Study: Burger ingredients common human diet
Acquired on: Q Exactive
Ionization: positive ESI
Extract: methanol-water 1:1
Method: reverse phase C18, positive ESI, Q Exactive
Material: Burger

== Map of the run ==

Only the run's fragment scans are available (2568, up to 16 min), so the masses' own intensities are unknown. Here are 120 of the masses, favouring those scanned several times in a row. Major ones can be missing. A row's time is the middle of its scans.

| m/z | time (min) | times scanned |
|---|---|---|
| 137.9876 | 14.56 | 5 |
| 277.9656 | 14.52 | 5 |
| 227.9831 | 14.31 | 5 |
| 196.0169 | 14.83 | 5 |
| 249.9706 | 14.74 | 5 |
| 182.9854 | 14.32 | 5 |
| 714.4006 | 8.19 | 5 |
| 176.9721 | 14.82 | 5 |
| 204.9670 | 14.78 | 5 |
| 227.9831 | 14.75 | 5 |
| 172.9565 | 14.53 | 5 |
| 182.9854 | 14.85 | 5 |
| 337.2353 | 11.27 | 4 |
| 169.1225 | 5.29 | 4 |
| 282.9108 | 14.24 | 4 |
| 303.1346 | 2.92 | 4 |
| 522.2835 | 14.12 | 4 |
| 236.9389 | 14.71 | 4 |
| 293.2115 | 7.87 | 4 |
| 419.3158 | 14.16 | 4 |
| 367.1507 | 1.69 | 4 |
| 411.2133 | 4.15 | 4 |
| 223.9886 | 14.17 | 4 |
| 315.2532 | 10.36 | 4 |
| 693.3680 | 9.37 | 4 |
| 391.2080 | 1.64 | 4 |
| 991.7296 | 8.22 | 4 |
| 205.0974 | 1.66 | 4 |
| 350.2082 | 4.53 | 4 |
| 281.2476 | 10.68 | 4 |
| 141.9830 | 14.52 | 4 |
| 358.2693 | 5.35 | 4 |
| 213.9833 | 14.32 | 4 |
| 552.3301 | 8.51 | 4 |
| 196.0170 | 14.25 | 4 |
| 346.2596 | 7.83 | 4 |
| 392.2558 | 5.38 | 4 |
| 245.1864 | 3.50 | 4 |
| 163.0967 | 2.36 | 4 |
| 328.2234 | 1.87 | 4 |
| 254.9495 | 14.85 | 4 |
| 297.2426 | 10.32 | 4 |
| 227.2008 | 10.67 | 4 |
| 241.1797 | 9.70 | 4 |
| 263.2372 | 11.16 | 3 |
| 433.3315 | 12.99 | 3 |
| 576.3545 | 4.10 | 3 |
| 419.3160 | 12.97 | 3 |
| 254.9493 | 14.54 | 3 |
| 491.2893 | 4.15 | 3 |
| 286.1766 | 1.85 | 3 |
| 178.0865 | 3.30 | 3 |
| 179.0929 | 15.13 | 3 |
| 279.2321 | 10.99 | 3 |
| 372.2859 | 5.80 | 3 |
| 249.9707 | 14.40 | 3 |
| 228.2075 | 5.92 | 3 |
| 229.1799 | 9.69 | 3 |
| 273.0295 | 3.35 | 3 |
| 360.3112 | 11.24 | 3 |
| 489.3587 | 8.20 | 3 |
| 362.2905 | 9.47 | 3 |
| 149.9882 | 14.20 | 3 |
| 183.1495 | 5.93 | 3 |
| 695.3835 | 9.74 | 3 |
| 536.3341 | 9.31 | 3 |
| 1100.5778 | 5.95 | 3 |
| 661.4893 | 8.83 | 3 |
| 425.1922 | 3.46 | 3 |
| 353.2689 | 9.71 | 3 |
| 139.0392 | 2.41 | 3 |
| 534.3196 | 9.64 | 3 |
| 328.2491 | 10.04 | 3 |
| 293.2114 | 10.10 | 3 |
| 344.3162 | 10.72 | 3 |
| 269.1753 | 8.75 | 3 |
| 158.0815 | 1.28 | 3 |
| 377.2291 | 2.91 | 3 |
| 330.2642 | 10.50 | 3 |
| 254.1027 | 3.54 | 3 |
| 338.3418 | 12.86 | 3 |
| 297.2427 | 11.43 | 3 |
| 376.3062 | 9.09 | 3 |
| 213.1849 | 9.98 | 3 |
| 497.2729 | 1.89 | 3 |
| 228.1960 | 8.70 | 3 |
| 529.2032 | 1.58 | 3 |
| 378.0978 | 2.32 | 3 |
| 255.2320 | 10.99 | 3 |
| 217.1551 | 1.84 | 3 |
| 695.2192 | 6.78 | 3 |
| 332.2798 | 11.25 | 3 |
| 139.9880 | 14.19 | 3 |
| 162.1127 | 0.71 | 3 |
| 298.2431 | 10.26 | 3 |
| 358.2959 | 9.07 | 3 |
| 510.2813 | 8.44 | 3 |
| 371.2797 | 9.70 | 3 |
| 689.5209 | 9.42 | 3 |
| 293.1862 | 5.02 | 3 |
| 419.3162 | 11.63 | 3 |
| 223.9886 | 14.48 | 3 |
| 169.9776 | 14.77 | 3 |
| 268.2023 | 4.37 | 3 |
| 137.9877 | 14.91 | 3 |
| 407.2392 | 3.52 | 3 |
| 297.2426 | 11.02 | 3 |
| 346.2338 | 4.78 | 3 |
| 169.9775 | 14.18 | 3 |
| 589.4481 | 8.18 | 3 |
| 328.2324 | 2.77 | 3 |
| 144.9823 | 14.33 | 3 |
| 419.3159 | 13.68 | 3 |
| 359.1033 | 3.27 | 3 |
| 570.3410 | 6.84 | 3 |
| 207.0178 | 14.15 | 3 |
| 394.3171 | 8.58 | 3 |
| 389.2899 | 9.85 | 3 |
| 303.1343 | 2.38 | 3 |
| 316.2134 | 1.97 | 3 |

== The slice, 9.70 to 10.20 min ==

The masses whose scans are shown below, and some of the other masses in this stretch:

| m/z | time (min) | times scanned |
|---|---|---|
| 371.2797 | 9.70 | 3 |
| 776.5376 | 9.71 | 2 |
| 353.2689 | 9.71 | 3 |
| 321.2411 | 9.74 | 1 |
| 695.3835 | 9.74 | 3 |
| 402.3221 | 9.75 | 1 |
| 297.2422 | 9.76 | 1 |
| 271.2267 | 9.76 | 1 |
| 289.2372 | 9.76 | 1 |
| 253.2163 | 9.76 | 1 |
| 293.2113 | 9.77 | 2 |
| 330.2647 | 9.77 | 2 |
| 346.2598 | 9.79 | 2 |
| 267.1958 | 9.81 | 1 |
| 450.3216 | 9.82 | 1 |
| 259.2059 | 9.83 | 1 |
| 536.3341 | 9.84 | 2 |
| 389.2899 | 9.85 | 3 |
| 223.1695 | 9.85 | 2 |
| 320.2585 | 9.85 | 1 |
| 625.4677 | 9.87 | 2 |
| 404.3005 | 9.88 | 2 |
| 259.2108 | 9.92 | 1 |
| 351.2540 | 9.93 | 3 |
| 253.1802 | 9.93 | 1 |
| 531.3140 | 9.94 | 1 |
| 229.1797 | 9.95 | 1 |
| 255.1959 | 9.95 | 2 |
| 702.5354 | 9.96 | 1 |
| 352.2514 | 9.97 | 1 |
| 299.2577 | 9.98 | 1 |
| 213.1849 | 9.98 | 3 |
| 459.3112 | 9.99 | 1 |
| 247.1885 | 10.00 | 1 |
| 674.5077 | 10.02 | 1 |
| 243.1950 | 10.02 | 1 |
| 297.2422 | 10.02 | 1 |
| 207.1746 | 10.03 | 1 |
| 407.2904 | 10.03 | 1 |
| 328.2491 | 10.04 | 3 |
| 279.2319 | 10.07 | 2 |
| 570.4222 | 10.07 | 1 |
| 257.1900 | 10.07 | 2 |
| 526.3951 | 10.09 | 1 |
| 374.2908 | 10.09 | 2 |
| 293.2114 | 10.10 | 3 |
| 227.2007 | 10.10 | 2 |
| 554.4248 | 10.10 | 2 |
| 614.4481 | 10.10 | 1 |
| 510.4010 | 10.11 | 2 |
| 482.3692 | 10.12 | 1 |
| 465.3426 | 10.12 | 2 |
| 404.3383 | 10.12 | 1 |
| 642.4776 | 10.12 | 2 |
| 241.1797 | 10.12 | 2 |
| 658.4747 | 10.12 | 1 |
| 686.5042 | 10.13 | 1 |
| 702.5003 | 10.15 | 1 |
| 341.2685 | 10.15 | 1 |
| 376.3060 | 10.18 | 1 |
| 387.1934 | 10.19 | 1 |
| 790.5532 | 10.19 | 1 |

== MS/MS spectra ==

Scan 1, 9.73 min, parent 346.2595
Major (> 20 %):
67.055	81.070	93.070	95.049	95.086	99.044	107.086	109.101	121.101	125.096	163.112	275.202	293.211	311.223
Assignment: The ion is C18H36NO5+. Confidence 1.00.
Peak formulas, by exact mass: 67.055 = C5H7+ | 81.070 = C6H9+ | 93.070 = C7H9+ | 95.049 = C6H7O+ | 95.086 = C7H11+ | 99.044 = C5H7O2+ | 107.086 = C8H11+ | 109.101 = C8H13+ | 121.101 = C9H13+ | 125.096 = C8H13O+ | 163.112 = C11H15O+ | 275.202 = C18H27O2+ | 293.211 = C18H29O3+ loss of 2 H2O + NH3 | 311.223 = C18H31O4+ loss of H2O + NH3

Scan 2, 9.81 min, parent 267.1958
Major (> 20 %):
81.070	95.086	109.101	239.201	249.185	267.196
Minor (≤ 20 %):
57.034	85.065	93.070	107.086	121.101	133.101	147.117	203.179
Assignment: The ion is C16H27O3+. Confidence 0.99.
Peak formulas, by exact mass: 57.034 = C3H5O+ | 81.070 = C6H9+ | 85.065 = C5H9O+ | 93.070 = C7H9+ | 95.086 = C7H11+ | 107.086 = C8H11+ | 109.101 = C8H13+ | 121.101 = C9H13+ | 133.101 = C10H13+ | 147.117 = C11H15+ | 203.179 = C15H23+ loss of CH2O2 + H2O | 239.201 = C15H27O2+ loss of CO | 249.185 = C16H25O2+ loss of H2O | 267.196 = precursor

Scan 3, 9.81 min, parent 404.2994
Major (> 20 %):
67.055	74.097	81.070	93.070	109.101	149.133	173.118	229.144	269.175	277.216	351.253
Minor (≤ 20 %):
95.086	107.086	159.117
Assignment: The ion is C21H42NO6+. Confidence 0.97.
Peak formulas, by exact mass: 67.055 = C5H7+ | 81.070 = C6H9+ | 93.070 = C7H9+ | 95.086 = C7H11+ | 107.086 = C8H11+ | 109.101 = C8H13+ | 149.133 = C11H17+ | 159.117 = C12H15+ | 173.118 = C9H17O3+ | 229.144 = C12H21O4+ | 277.216 = C18H29O2+ | 351.253 = C21H35O4+ loss of 2 H2O + NH3

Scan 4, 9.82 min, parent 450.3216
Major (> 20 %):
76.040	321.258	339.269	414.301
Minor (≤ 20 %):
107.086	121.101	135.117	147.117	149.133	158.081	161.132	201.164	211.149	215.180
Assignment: Glycoursodeoxycholic acid, C26H43NO5, [M+H]+, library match (level 2). SMILES CC(CCC(=O)NCC(=O)O)C1CCC2C3C(O)CC4CC(O)CCC4(C)C3CCC12C The isomer glycodeoxycholic acid (CC(CCC(=O)NCC(=O)O)C1CCC2C3CCC4CC(O)CCC4(C)C3CC(O)C12C) fits about as well.
Peak formulas, by exact mass: 76.040 = C2H6NO2+ | 107.086 = C8H11+ | 121.101 = C9H13+ | 135.117 = C10H15+ | 147.117 = C11H15+ | 149.133 = C11H17+ | 158.081 = C7H12NO3+ | 161.132 = C12H17+ | 201.164 = C15H21+ | 211.149 = C16H19+ | 215.180 = C16H23+ | 321.258 = C24H33+ | 339.269 = C24H35O+ | 414.301 = C26H40NO3+ loss of 2 H2O

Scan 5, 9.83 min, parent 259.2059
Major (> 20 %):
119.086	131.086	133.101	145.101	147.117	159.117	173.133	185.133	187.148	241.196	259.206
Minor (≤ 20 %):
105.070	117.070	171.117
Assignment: Formula only (level 4): ion C18H27O+; adduct uncertain.
Peak formulas, by exact mass: 105.070 = C8H9+ | 117.070 = C9H9+ | 119.086 = C9H11+ | 131.086 = C10H11+ | 133.101 = C10H13+ | 145.101 = C11H13+ | 147.117 = C11H15+ | 159.117 = C12H15+ | 171.117 = C13H15+ loss of C5H12O | 173.133 = C13H17+ loss of C5H10O | 185.133 = C14H17+ loss of C4H10O | 187.148 = C14H19+ loss of C4H8O | 241.196 = C18H25+ loss of H2O | 259.206 = precursor

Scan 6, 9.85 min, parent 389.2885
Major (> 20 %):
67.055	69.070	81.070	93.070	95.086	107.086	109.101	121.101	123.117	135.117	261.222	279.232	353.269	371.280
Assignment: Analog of MG 18:1; mass difference +31.9898, +O2. Formula C21H40O6, [M+H]+. The formula is firmer than the structure.
Peak formulas, by exact mass: 67.055 = C5H7+ | 69.070 = C5H9+ | 81.070 = C6H9+ | 93.070 = C7H9+ | 95.086 = C7H11+ | 107.086 = C8H11+ | 109.101 = C8H13+ | 121.101 = C9H13+ | 123.117 = C9H15+ | 135.117 = C10H15+ | 279.232 = C18H31O2+ | 371.280 = C21H39O5+ loss of H2O

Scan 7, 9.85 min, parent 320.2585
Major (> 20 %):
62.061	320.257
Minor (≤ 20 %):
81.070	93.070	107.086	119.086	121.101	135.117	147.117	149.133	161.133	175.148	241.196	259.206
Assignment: [M+H]+ of NAE 18:4, C20H33NO2 (rule-based lipid annotation).
Peak formulas, by exact mass: 62.061 = C2H8NO+ | 81.070 = C6H9+ | 93.070 = C7H9+ | 107.086 = C8H11+ | 119.086 = C9H11+ | 121.101 = C9H13+ | 135.117 = C10H15+ | 147.117 = C11H15+ | 149.133 = C11H17+ | 161.133 = C12H17+ | 175.148 = C13H19+ | 241.196 = C18H25+ | 259.206 = C18H27O+ loss of C2H7NO | 320.257 = precursor

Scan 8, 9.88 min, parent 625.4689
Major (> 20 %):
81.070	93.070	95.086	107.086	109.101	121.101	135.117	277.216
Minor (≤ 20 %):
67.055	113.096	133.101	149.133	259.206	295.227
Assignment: The ion is C36H65O8+. Confidence 1.00.
Peak formulas, by exact mass: 67.055 = C5H7+ | 81.070 = C6H9+ | 93.070 = C7H9+ | 95.086 = C7H11+ | 107.086 = C8H11+ | 109.101 = C8H13+ | 113.096 = C7H13O+ | 121.101 = C9H13+ | 133.101 = C10H13+ | 135.117 = C10H15+ | 149.133 = C11H17+ | 259.206 = C18H27O+ | 277.216 = C18H29O2+ | 295.227 = C18H31O3+

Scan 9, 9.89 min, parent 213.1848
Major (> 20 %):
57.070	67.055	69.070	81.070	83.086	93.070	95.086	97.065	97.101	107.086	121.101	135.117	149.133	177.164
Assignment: The ion is C13H25O2+. Confidence 1.00.
Peak formulas, by exact mass: 57.070 = C4H9+ | 67.055 = C5H7+ | 69.070 = C5H9+ | 81.070 = C6H9+ | 83.086 = C6H11+ | 93.070 = C7H9+ | 95.086 = C7H11+ | 97.065 = C6H9O+ | 97.101 = C7H13+ | 107.086 = C8H11+ | 135.117 = C10H15+ | 149.133 = C11H17+ | 177.164 = C13H21+ loss of 2 H2O
Possible structures (probability): 13-Hydroxytridecanoic acid, O=C(O)CCCCCCCCCCCCO as [M+H-H2O]+: 4% | delta-Tridecalactone, CCCCCCCCC1CCCC(=O)O1 as [M+H]+: 4% | 8-hydroxytridecanoic acid, CCCCCC(O)CCCCCCC(=O)O as [M+H-H2O]+: 3% | other: 89%

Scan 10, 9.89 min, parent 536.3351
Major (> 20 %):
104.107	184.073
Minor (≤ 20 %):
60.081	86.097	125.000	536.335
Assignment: A weak lead: LPC 18:2;O, C26H50NO8P, [M+H]+. Confidence 0.95.
Peak formulas, by exact mass: 60.081 = C3H10N+ | 86.097 = C5H12N+ | 104.107 = C5H14NO+ | 125.000 = C2H6O4P+ | 184.073 = C5H15NO4P+ | 536.335 = precursor

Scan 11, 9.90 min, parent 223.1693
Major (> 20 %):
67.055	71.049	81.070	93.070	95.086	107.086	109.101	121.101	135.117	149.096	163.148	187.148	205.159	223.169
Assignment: The ion is C14H23O2+. Confidence 1.00.
Peak formulas, by exact mass: 67.055 = C5H7+ | 71.049 = C4H7O+ | 81.070 = C6H9+ | 93.070 = C7H9+ | 95.086 = C7H11+ | 107.086 = C8H11+ | 109.101 = C8H13+ | 121.101 = C9H13+ | 135.117 = C10H15+ loss of C4H8O2 | 149.096 = C10H13O+ loss of C4H10O | 163.148 = C12H19+ loss of C2H4O2 | 187.148 = C14H19+ loss of 2 H2O | 205.159 = C14H21O+ loss of H2O | 223.169 = precursor

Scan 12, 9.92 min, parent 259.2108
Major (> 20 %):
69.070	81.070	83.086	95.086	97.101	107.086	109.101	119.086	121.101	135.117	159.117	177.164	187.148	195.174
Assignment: Small ions: 97.101 C7H13+, 83.086 C6H11+, 69.070 C5H9+.

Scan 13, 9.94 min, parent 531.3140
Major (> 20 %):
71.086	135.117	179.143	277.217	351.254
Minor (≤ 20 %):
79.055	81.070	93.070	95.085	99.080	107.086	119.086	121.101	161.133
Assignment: A weak lead: MGMG 18:3;O, C27H46O10, [M+H]+. Confidence 0.52.
Peak formulas, by exact mass: 71.086 = C5H11+ | 79.055 = C6H7+ | 81.070 = C6H9+ | 93.070 = C7H9+ | 95.085 = C7H11+ | 99.080 = C6H11O+ | 107.086 = C8H11+ | 119.086 = C9H11+ | 121.101 = C9H13+ | 135.117 = C10H15+ | 161.133 = C12H17+ | 179.143 = C12H19O+ | 277.217 = C18H29O2+ | 351.254 = C21H35O4+

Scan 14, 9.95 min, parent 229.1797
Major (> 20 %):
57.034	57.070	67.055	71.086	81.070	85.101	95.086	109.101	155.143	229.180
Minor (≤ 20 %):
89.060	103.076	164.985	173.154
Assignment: The ion is C13H25O3+. Confidence 1.00.
Peak formulas, by exact mass: 57.034 = C3H5O+ | 57.070 = C4H9+ | 67.055 = C5H7+ | 71.086 = C5H11+ | 81.070 = C6H9+ | 85.101 = C6H13+ | 95.086 = C7H11+ | 103.076 = C5H11O2+ | 109.101 = C8H13+ | 155.143 = C10H19O+ loss of C3H6O2 | 173.154 = C10H21O2+ loss of C3H4O | 229.180 = precursor

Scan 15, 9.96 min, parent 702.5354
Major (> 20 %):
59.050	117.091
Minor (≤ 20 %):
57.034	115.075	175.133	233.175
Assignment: Ion formula probably C35H76NO12+. Confidence 0.68. Class: Organooxygen compounds.
Peak formulas, by exact mass: 57.034 = C3H5O+ | 59.050 = C3H7O+ | 115.075 = C6H11O2+ | 117.091 = C6H13O2+ | 175.133 = C9H19O3+

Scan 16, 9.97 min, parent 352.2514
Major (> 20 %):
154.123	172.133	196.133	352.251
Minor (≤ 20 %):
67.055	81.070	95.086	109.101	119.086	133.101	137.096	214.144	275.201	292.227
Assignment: Small ions: 137.096 C9H13O+, 133.101 C10H13+, 119.086 C9H11+, 109.101 C8H13+, 95.086 C7H11+, 81.070 C6H9+, 67.055 C5H7+. Candidate ion formulas, none certain: C17H38NO4S+, score 0.14.

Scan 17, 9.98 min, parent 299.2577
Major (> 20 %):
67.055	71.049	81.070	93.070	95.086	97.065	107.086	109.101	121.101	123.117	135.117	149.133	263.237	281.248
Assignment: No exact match. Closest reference: FA 18:2;O ([M+H]+ 297.2424), shifted by +2.0157 (+H2). Likely C18H34O3, observed as [M+H]+. Likely change: two more hydrogens (a reduced form). Treat the relationship as a lead only.
Peak formulas, by exact mass: 67.055 = C5H7+ | 71.049 = C4H7O+ | 81.070 = C6H9+ | 93.070 = C7H9+ | 95.086 = C7H11+ | 97.065 = C6H9O+ | 107.086 = C8H11+ | 109.101 = C8H13+ | 121.101 = C9H13+ | 123.117 = C9H15+ | 135.117 = C10H15+ | 149.133 = C11H17+ | 263.237 = C18H31O+ loss of 2 H2O | 281.248 = C18H33O2+ loss of H2O

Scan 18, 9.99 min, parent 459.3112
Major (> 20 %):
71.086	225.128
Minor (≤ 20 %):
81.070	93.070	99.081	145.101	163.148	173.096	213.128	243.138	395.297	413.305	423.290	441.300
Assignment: The ion is C28H43O5+. Confidence 0.99.
Peak formulas, by exact mass: 71.086 = C5H11+ | 81.070 = C6H9+ | 93.070 = C7H9+ | 99.081 = C6H11O+ | 145.101 = C11H13+ | 163.148 = C12H19+ | 173.096 = C12H13O+ | 213.128 = C15H17O+ | 225.128 = C16H17O+ | 243.138 = C16H19O2+ | 413.305 = C27H41O3+ loss of CH2O2 | 423.290 = C28H39O3+ loss of 2 H2O | 441.300 = C28H41O4+ loss of H2O

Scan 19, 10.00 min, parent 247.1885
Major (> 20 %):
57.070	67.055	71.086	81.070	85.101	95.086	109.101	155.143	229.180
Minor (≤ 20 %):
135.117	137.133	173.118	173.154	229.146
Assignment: Small ions: 173.154 C10H21O2+.

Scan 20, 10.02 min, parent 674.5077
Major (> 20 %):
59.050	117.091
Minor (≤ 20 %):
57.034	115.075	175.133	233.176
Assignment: PPG (11), CC(O)COC(C)COC(C)COC(C)COC(C)COC(C)COC(C)COC(C)COC(C)COC(C)COC(C)CO; C33H68O12, [M+NH4]+. No standard was run. Confidence 0.94. Class: Organooxygen compounds.
Peak formulas, by exact mass: 57.034 = C3H5O+ | 59.050 = C3H7O+ | 115.075 = C6H11O2+ | 117.091 = C6H13O2+ | 175.133 = C9H19O3+
Possible structures for C33H68O12 [M+NH4]+ (probability): PPG (11), CC(O)COC(C)COC(C)COC(C)COC(C)COC(C)COC(C)COC(C)COC(C)COC(C)COC(C)CO: 94% | other: 6%

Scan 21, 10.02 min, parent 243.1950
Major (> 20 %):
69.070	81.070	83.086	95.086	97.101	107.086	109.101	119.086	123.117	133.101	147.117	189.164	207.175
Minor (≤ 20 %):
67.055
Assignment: C14H27O3+; most likely C14H26O3 as [M+H]+. No structure assigned. Confidence 0.92. Class: Fatty Acyls.
Peak formulas, by exact mass: 67.055 = C5H7+ | 69.070 = C5H9+ | 81.070 = C6H9+ | 83.086 = C6H11+ | 95.086 = C7H11+ | 97.101 = C7H13+ | 107.086 = C8H11+ | 109.101 = C8H13+ | 119.086 = C9H11+ | 123.117 = C9H15+ | 133.101 = C10H13+ | 147.117 = C11H15+ | 189.164 = C14H21+ loss of 3 H2O | 207.175 = C14H23O+ loss of 2 H2O
Possible structures for C14H26O3 [M+H]+ (probability): 9-oxotetradecanoic acid, CCCCCC(=O)CCCCCCCC(=O)O: 26% | 13-keto myristic acid, CC(=O)CCCCCCCCCCCC(=O)O: 4% | other: 70%

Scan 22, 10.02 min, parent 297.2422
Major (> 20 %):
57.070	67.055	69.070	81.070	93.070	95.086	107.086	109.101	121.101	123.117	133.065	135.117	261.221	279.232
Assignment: The ion is C18H33O3+. Confidence 1.00.
Peak formulas, by exact mass: 57.070 = C4H9+ | 67.055 = C5H7+ | 69.070 = C5H9+ | 81.070 = C6H9+ | 93.070 = C7H9+ | 95.086 = C7H11+ | 107.086 = C8H11+ | 109.101 = C8H13+ | 121.101 = C9H13+ | 123.117 = C9H15+ | 133.065 = C9H9O+ | 135.117 = C10H15+ | 261.221 = C18H29O+ loss of 2 H2O | 279.232 = C18H31O2+ loss of H2O

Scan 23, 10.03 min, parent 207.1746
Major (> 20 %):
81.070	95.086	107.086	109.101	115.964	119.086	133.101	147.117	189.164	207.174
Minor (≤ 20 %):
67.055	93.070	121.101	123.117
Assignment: Elutes with scan 21, and the two masses fit one molecule, C14H26O3, as [M+H]+ there and [M+H-2H2O]+ here. That would make the ion C14H23O+.
Peak formulas, by exact mass: 67.055 = C5H7+ | 81.070 = C6H9+ | 93.070 = C7H9+ | 95.086 = C7H11+ | 107.086 = C8H11+ | 109.101 = C8H13+ loss of C6H10O | 119.086 = C9H11+ loss of C5H12O | 121.101 = C9H13+ loss of C5H10O | 123.117 = C9H15+ loss of C5H8O | 133.101 = C10H13+ loss of C4H10O | 147.117 = C11H15+ loss of C3H8O | 189.164 = C14H21+ loss of H2O | 207.174 = precursor

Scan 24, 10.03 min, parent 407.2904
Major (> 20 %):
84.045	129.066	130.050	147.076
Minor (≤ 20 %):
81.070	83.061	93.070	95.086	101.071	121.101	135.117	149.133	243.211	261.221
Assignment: C23H38N2O4, seen as [M+H]+: FA 18:3 amide of glutamine. Double-bond position and branching are not determined. (N-acyl amide).
Peak formulas, by exact mass: 81.070 = C6H9+ | 83.061 = C4H7N2+ | 84.045 = C4H6NO+ | 93.070 = C7H9+ | 95.086 = C7H11+ | 101.071 = C4H9N2O+ | 121.101 = C9H13+ | 129.066 = C5H9N2O2+ | 130.050 = C5H8NO3+ | 135.117 = C10H15+ | 147.076 = C5H11N2O3+ | 149.133 = C11H17+ | 243.211 = C18H27+ | 261.221 = C18H29O+

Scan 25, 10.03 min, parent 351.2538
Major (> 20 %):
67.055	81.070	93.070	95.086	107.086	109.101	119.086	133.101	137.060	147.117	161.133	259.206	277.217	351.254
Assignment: C21H35O4+; most likely C21H34O4 as [M+H]+. No structure assigned. Confidence 0.89.
Peak formulas, by exact mass: 67.055 = C5H7+ | 81.070 = C6H9+ | 93.070 = C7H9+ | 95.086 = C7H11+ | 107.086 = C8H11+ | 109.101 = C8H13+ | 119.086 = C9H11+ | 133.101 = C10H13+ | 137.060 = C8H9O2+ | 147.117 = C11H15+ | 161.133 = C12H17+ | 259.206 = C18H27O+ loss of C3H8O3 | 277.217 = C18H29O2+ loss of C3H6O2 | 351.254 = precursor

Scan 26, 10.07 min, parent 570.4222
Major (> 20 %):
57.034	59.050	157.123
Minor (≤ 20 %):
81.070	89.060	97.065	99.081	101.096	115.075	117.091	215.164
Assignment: C28H60NO10+; most likely C28H56O10 as [M+NH4]+. No structure assigned. Confidence 0.93.
Peak formulas, by exact mass: 57.034 = C3H5O+ | 59.050 = C3H7O+ | 81.070 = C6H9+ | 89.060 = C4H9O2+ | 99.081 = C6H11O+ | 101.096 = C6H13O+ | 115.075 = C6H11O2+ | 157.123 = C9H17O2+

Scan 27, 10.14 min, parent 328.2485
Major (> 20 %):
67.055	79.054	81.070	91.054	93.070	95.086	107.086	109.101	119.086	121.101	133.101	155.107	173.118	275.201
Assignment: The ion is C18H34NO4+. Confidence 1.00.
Peak formulas, by exact mass: 67.055 = C5H7+ | 79.054 = C6H7+ | 81.070 = C6H9+ | 91.054 = C7H7+ | 93.070 = C7H9+ | 95.086 = C7H11+ | 107.086 = C8H11+ | 109.101 = C8H13+ | 119.086 = C9H11+ | 121.101 = C9H13+ | 133.101 = C10H13+ | 155.107 = C9H15O2+ | 173.118 = C9H17O3+ | 275.201 = C18H27O2+ loss of 2 H2O + NH3

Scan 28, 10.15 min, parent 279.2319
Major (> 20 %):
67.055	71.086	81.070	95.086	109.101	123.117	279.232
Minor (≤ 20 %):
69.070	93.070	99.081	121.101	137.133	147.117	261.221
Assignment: The ion is C18H31O2+. Confidence 1.00. Class: Fatty Acyls.
Peak formulas, by exact mass: 67.055 = C5H7+ | 69.070 = C5H9+ | 71.086 = C5H11+ | 81.070 = C6H9+ | 93.070 = C7H9+ | 95.086 = C7H11+ | 99.081 = C6H11O+ | 109.101 = C8H13+ | 121.101 = C9H13+ | 123.117 = C9H15+ | 137.133 = C10H17+ | 147.117 = C11H15+ | 261.221 = C18H29O+ loss of H2O | 279.232 = precursor

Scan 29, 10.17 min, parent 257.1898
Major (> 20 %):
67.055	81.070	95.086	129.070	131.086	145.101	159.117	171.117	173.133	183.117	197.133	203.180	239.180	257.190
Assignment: The ion is C18H25O+. Confidence 1.00.
Peak formulas, by exact mass: 67.055 = C5H7+ | 81.070 = C6H9+ | 95.086 = C7H11+ | 129.070 = C10H9+ | 131.086 = C10H11+ | 145.101 = C11H13+ | 159.117 = C12H15+ loss of C6H10O | 171.117 = C13H15+ loss of C5H10O | 173.133 = C13H17+ loss of C5H8O | 183.117 = C14H15+ loss of C4H10O | 197.133 = C15H17+ loss of C3H8O | 203.180 = C15H23+ loss of C3H2O | 239.180 = C18H23+ loss of H2O | 257.190 = precursor

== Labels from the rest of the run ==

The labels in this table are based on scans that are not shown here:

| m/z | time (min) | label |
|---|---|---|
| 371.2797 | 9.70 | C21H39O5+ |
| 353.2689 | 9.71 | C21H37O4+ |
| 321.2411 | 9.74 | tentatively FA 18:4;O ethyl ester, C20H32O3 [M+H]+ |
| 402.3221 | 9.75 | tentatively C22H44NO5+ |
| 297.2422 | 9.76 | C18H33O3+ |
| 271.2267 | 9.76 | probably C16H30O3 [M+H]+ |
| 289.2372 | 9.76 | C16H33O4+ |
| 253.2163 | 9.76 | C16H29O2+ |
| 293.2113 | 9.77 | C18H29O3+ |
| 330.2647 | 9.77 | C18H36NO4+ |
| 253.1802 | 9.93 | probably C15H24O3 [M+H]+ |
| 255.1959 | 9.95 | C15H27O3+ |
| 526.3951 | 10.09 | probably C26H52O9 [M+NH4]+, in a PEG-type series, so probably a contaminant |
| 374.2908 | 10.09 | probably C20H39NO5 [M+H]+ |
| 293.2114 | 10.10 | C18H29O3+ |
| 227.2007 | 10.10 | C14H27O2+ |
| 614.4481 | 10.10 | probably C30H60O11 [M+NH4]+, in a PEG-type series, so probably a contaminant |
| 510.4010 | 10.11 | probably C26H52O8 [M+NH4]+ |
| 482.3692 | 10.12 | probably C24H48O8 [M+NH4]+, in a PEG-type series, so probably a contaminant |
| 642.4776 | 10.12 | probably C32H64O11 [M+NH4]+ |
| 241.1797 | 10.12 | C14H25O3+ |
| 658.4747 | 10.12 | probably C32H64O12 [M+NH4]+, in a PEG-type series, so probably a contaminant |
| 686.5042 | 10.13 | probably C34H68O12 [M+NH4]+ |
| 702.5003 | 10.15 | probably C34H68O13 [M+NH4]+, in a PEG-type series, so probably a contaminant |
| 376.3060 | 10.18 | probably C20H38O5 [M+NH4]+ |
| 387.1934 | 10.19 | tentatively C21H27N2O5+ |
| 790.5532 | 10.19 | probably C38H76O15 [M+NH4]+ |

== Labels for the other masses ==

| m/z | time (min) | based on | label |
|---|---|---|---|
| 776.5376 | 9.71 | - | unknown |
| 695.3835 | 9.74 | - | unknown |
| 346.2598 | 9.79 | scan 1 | C18H36NO5+ |
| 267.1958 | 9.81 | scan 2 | C16H27O3+ |
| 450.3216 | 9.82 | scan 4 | putatively Glycoursodeoxycholic acid or an isomer, C26H43NO5 [M+H]+ |
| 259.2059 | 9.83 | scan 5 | C18H27O+ |
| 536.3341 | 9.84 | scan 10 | tentatively LPC 18:2;O, C26H50NO8P [M+H]+ |
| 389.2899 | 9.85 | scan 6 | probably C21H40O6 [M+H]+ |
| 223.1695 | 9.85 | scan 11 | C14H23O2+ |
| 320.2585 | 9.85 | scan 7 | NAE 18:4, C20H33NO2 [M+H]+ |
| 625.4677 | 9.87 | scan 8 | C36H65O8+ |
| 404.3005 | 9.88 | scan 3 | C21H42NO6+ |
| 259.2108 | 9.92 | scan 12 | unknown |
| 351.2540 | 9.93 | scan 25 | probably C21H34O4 [M+H]+ |
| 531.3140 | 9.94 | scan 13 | tentatively MGMG 18:3;O, C27H46O10 [M+H]+ |
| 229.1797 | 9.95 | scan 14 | C13H25O3+ |
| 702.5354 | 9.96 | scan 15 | tentatively C35H76NO12+ |
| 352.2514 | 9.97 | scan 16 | unknown |
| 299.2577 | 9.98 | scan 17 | probably C18H34O3 [M+H]+ |
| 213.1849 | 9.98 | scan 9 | C13H25O2+ |
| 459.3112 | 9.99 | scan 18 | C28H43O5+ |
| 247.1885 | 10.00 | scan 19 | unknown |
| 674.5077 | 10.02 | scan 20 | PPG (11), C33H68O12 [M+NH4]+, usually a lab contaminant |
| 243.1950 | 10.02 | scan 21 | probably C14H26O3 [M+H]+ |
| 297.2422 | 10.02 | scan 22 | C18H33O3+ |
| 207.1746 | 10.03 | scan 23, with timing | probably [M+H-2H2O]+ of the molecule that gives 243.1950 (C14H26O3) |
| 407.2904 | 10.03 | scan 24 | putatively FA 18:3 amide of glutamine, C23H38N2O4 [M+H]+ |
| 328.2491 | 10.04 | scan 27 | C18H34NO4+ |
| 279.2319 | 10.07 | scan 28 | C18H31O2+ |
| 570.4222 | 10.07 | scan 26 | probably C28H56O10 [M+NH4]+, in a PEG-type series, so probably a contaminant |
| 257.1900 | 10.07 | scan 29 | C18H25O+ |
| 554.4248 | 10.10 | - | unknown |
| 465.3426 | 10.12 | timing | probably [M+H]+ of the molecule that gives 482.3692 (C24H48O8), in a PEG-type series, so probably a contaminant |
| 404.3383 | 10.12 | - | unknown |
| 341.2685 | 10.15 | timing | probably [M+H-H2O]+ of the molecule that gives 376.3060 (C20H38O5) |

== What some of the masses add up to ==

- At 10.02 min, 2 masses probably come from one molecule, C14H26O3: 243.1950 [M+H]+ and 207.1746 [M+H-2H2O]+.
- At 10.12 min, 2 masses probably come from one molecule, C24H48O8, in a PEG-type series, so probably a contaminant: 482.3692 [M+NH4]+ and 465.3426 [M+H]+.
- At 10.18 min, 2 masses probably come from one molecule, C20H38O5: 376.3060 [M+NH4]+ and 341.2685 [M+H-H2O]+.